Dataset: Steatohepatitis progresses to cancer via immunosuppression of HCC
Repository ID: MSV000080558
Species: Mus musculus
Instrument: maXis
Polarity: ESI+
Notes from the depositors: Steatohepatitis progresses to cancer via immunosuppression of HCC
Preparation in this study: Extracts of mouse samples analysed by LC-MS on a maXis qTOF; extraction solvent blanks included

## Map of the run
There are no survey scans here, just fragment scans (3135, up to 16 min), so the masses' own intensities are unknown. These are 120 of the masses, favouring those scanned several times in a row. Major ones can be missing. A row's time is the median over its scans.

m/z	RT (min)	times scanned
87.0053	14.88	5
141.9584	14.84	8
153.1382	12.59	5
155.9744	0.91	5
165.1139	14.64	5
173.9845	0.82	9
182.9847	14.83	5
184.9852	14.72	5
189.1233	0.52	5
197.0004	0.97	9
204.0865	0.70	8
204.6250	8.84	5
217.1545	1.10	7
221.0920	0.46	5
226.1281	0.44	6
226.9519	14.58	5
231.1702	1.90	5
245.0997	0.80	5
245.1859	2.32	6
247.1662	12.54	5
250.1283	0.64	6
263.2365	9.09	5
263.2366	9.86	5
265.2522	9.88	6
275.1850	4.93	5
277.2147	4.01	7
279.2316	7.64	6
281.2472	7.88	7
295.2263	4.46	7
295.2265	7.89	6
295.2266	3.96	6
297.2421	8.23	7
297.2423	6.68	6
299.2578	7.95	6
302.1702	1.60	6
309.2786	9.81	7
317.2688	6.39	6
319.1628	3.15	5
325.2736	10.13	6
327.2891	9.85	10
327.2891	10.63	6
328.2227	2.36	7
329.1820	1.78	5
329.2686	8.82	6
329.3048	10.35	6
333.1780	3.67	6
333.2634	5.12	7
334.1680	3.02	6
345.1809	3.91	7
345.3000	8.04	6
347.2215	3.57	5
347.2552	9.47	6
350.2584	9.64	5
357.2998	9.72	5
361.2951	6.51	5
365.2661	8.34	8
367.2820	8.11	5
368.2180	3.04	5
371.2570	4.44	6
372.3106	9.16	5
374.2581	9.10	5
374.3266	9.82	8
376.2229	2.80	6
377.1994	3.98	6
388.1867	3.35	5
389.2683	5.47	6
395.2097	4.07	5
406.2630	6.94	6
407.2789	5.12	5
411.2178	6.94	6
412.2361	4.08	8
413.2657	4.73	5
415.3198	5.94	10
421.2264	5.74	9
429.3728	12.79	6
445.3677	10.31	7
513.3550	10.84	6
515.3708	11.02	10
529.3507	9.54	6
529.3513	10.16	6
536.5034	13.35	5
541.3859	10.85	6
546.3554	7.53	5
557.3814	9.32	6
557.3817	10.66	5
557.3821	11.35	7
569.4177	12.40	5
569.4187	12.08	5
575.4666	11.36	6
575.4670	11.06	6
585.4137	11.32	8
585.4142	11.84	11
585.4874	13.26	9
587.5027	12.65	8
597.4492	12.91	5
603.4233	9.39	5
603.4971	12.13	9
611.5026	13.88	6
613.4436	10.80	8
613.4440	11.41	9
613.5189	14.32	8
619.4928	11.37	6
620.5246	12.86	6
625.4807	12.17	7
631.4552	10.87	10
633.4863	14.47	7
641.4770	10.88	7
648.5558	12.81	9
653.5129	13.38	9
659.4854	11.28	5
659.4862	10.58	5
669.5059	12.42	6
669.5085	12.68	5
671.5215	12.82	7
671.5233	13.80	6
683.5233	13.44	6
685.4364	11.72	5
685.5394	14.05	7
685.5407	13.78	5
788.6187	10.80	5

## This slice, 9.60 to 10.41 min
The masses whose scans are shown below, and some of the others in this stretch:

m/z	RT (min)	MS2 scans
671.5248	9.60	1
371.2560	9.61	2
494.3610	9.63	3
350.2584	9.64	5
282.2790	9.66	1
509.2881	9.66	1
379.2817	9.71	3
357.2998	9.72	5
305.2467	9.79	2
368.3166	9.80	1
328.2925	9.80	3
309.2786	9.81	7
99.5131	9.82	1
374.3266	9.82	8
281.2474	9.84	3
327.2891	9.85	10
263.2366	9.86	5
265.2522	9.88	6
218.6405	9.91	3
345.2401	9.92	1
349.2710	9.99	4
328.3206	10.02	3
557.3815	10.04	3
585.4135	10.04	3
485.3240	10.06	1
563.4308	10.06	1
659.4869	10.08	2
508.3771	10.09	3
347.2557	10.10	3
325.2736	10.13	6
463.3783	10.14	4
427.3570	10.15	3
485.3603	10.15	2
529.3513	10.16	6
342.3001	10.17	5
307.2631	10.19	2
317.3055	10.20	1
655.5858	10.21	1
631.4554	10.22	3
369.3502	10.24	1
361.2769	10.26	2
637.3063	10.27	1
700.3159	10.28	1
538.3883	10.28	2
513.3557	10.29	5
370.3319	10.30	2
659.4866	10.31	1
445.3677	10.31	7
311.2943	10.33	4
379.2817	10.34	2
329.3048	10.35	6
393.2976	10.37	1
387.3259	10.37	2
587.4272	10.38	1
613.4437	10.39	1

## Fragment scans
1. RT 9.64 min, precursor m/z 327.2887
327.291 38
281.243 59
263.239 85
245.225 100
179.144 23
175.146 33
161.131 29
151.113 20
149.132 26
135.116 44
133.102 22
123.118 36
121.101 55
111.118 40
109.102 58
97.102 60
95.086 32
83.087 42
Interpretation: The ion is C20H39O3+. This scan alone may not settle the call.

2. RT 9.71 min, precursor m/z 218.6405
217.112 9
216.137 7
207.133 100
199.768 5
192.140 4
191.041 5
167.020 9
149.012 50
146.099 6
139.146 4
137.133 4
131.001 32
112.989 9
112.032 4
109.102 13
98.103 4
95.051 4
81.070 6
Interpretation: Unknown.

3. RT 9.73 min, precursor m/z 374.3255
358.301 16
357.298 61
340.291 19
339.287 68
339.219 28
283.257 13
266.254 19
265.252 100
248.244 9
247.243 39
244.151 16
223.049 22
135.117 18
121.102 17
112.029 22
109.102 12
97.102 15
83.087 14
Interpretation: The ion is C21H44NO4+. This scan alone may not settle the call.

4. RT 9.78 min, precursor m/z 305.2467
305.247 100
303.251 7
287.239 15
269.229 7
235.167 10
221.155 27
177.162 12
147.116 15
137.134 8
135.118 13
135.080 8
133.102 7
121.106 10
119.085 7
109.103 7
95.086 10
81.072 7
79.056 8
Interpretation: The ion is C20H33O2+.

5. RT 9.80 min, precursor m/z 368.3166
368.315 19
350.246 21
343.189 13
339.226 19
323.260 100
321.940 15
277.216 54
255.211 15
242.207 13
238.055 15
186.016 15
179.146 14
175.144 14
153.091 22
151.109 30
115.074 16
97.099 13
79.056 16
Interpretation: Tentative composition C22H42NO3+. Much of the strong signal is not assigned to this ion.

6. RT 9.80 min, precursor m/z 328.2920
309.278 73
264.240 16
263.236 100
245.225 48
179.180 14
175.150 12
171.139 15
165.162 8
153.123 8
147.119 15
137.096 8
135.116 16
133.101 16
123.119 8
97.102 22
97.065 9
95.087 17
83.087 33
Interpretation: Fragments with one fitting formula: 97.102 C7H13+, 97.065 C6H9O+.

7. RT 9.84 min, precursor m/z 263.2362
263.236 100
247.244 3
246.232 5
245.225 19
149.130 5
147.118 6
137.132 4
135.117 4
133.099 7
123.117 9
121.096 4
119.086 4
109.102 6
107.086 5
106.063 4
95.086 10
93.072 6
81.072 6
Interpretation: The ion is C18H31O+. This scan alone may not settle the call.

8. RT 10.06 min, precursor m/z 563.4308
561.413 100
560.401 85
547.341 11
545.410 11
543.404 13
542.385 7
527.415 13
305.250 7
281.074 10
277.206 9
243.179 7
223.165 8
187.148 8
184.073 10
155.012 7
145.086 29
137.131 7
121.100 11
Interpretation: Tentative composition C34H59O6+.

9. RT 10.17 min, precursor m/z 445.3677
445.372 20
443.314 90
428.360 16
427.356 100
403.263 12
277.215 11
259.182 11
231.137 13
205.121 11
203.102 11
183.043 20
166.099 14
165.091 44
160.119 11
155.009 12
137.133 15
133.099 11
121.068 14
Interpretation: The ion is C29H49O3+.

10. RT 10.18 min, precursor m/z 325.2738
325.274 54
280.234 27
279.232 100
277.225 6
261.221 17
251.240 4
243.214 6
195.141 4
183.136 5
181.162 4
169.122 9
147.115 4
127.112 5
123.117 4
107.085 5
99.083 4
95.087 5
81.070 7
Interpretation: Ion C20H37O3+, likely [M+H]+ of C20H36O3; structure open. Estimated probability 0.88.
Assigned peaks:
  325.274 = precursor
  279.232 = C18H31O2+ (loss of C2H6O)
  261.221 = C18H29O+
  169.122 = C10H17O2+ (loss of C10H20O)
  127.112 = C8H15O+ (loss of C12H22O2)
  123.117 = C9H15+
  107.085 = C8H11+
  81.070 = C6H9+

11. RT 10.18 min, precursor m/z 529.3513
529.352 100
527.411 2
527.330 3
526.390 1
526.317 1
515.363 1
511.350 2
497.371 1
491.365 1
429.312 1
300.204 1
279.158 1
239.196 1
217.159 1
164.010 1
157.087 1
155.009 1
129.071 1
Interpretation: Tentative composition C30H50NaO6+. This scan alone may not settle the call.

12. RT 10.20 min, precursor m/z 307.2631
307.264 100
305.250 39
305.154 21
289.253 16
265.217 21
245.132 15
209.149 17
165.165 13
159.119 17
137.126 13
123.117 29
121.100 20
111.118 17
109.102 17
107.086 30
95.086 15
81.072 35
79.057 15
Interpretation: The ion is C20H35O2+.

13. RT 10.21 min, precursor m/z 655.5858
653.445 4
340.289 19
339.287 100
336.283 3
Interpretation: The ion is C38H80NaO6+. Estimated probability 0.91.
Assigned peaks:
  339.287 = C19H40NaO3+

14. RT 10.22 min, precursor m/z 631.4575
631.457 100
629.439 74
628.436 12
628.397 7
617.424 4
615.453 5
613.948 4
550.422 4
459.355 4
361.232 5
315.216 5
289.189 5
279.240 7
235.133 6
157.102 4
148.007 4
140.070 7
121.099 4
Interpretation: Tentative composition C38H63O7+.

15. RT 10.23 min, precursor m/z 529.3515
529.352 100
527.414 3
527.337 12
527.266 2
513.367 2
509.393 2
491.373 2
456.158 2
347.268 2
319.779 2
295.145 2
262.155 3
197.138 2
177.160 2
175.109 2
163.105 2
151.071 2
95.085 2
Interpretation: Tentative composition C30H50NaO6+. This scan alone may not settle the call.

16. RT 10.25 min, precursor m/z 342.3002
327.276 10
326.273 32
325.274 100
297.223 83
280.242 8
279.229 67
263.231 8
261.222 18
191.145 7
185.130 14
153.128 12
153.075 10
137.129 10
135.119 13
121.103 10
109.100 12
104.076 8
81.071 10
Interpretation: Appears at about the same time as scan 10, and the two masses fit one molecule, C20H36O3, as [M+H]+ there and [M+NH4]+ here. So this ion is probably C20H40NO3+.

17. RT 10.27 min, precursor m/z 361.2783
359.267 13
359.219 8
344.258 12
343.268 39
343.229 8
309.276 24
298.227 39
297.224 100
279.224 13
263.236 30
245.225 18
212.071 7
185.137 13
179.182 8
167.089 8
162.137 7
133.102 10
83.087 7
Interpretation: Losses from the precursor: H2O to 343.268. Fragments with one fitting formula: 133.102 C10H13+.

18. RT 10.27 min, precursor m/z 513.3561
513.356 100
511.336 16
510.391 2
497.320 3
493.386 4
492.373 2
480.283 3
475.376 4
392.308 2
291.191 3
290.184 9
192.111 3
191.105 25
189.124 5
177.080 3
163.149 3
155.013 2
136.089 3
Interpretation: Tentative composition C30H50NaO5+. Estimated probability 0.59.
Assigned peaks:
  513.356 = precursor
  191.105 = C10H16NaO2+
  189.124 = C11H18NaO+
  163.149 = C12H19+
  136.089 = C9H12O+•

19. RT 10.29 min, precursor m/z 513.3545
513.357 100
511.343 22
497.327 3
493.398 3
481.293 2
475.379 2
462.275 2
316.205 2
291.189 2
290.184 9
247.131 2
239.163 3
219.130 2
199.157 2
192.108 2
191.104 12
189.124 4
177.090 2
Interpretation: Tentative composition C30H50NaO5+.

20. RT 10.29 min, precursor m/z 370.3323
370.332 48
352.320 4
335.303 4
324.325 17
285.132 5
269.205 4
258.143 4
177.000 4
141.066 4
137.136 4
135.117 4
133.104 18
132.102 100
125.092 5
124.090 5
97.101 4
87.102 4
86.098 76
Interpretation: The ion is C22H44NO3+. This scan alone may not settle the call. Estimated probability 0.98.
Assigned peaks:
  370.332 = precursor
  352.320 = C22H42NO2+ (loss of H2O)
  324.325 = C21H42NO+ (loss of CH2O2)
  135.117 = C10H15+
  132.102 = C6H14NO2+
  97.101 = C7H13+

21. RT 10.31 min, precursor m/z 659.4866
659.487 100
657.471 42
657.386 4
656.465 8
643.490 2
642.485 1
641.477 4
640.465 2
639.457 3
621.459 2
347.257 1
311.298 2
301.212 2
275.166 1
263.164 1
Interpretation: Tentative composition C40H67O7+. This scan alone may not settle the call.

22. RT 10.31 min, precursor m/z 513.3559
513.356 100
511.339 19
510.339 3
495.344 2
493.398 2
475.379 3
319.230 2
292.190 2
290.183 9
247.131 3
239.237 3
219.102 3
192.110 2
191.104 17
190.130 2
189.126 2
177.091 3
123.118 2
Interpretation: Tentative composition C30H50NaO5+.

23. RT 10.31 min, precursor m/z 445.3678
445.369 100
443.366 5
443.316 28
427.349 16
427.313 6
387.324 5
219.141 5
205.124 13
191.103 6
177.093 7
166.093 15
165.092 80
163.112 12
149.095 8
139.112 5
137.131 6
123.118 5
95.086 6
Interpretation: Ion C29H49O3+, likely [M+H]+ of C29H48O3; structure open. Estimated probability 0.77. Likely class: Prenol lipids.
Assigned peaks:
  445.369 = precursor
  387.324 = C26H43O2+ (loss of C3H6O)
  165.092 = C10H13O2+
  163.112 = C11H15O+
  139.112 = C9H15O+
  95.086 = C7H11+

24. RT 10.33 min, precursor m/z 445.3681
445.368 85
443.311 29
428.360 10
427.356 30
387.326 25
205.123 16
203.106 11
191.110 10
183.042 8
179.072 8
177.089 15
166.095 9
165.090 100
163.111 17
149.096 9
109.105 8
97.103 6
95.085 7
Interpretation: Ion C29H49O3+, likely [M+H]+ of C29H48O3; structure open.

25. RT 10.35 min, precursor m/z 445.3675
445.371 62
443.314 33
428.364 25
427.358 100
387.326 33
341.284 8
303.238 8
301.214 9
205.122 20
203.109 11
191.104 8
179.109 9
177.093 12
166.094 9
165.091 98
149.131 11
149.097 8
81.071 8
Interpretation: Ion C29H49O3+, likely [M+H]+ of C29H48O3; structure open. Estimated probability 0.79. Likely class: Prenol lipids.
Assigned peaks:
  445.371 = precursor
  427.358 = C29H47O2+ (loss of H2O)
  387.326 = C26H43O2+ (loss of C3H6O)
  341.284 = C24H37O+ (loss of C5H12O2)
  205.122 = C13H17O2+
  165.091 = C10H13O2+
  149.097 = C10H13O+
Ranked candidates for C29H48O3 [M+H]+:
  Cc1c(C)c2c(c(C)c1O)CC(=O)C(C)(CCCC(C)CCCC(C)CCCC(C)C)O2, p=4%
  Cc1c(C)c2c(c(C)c1O)CCC(C)(CCCC(C)CCCC(C)CCCC(C)C=O)O2 (in silico), p=3%
  Cc1c(C)c2c(c(C)c1O)CCC(C)(CCCC(C)CCCC(C)CCCC1(C)CO1)O2 (in silico), p=3%
  something else, p=90%

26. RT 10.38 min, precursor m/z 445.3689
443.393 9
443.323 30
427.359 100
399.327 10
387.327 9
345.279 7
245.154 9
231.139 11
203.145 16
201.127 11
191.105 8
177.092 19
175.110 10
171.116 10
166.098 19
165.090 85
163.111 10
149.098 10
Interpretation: The ion is C29H49O3+. This scan alone may not settle the call. Estimated probability 0.91.
Assigned peaks:
  427.359 = C29H47O2+ (loss of H2O)
  399.327 = C27H43O2+ (loss of C2H6O)
  387.327 = C26H43O2+ (loss of C3H6O)
  345.279 = C23H37O2+ (loss of C6H12O)
  245.154 = C16H21O2+
  231.139 = C15H19O2+
  201.127 = C14H17O+
  177.092 = C11H13O2+
  165.090 = C10H13O2+

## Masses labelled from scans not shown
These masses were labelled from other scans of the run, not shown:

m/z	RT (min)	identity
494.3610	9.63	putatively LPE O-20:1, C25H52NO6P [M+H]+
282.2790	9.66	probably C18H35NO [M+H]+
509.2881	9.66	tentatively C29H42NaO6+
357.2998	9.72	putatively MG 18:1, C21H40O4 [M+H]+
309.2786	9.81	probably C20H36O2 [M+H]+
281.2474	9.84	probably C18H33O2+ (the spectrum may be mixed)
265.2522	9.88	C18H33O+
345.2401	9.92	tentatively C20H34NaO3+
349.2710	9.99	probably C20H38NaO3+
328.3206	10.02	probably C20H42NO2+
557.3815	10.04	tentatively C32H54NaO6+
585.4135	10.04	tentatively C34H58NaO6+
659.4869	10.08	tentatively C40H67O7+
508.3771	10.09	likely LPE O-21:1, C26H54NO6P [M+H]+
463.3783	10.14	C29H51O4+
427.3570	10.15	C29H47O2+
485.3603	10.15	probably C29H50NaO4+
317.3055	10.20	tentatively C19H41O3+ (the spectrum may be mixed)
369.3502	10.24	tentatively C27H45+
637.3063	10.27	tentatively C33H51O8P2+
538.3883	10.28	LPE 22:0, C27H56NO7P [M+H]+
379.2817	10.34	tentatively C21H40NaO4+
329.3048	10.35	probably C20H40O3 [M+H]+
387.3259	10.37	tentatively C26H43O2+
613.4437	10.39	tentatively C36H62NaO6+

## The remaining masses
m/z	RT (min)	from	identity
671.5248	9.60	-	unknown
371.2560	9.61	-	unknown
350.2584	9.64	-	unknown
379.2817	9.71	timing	probably [M+Na]+ of the molecule that gives 357.2998 (putatively MG 18:1)
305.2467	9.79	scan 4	probably C20H33O2+
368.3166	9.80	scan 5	tentatively C22H42NO3+ (the spectrum may be mixed)
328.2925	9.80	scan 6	unknown
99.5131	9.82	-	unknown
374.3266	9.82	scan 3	probably C21H44NO4+
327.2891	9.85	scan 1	probably C20H39O3+
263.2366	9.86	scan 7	probably C18H31O+
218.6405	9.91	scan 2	unknown
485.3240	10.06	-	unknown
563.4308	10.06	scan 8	tentatively C34H59O6+
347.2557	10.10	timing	probably [M+Na]+ of the molecule that gives 325.2736 (C20H36O3)
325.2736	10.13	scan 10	probably C20H36O3 [M+H]+
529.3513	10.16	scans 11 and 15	tentatively C30H50NaO6+
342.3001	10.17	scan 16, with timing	probably [M+NH4]+ of the molecule that gives 325.2736 (C20H36O3)
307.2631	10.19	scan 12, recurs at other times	probably C20H35O2+ (perhaps background, or a peak's tail)
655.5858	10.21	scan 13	C38H80NaO6+
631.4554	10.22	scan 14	tentatively C38H63O7+
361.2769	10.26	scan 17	unknown
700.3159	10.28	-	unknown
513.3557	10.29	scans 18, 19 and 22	tentatively C30H50NaO5+
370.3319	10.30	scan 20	probably C22H44NO3+
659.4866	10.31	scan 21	tentatively C40H67O7+
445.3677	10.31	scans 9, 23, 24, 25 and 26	probably C29H48O3 [M+H]+
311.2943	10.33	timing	probably [M+H-H2O]+ of the molecule that gives 329.3048 (C20H40O3)
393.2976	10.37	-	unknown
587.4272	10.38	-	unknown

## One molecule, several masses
- At 9.72 min, 2 masses probably come from one molecule, putatively MG 18:1 (C21H40O4): 357.2998 [M+H]+ and 379.2817 [M+Na]+.
- At 10.13 min, 3 masses probably come from one molecule, C20H36O3: 325.2736 [M+H]+, 347.2557 [M+Na]+ and 342.3001 [M+NH4]+.
- At 10.35 min, 2 masses probably come from one molecule, C20H40O3: 329.3048 [M+H]+ and 311.2943 [M+H-H2O]+.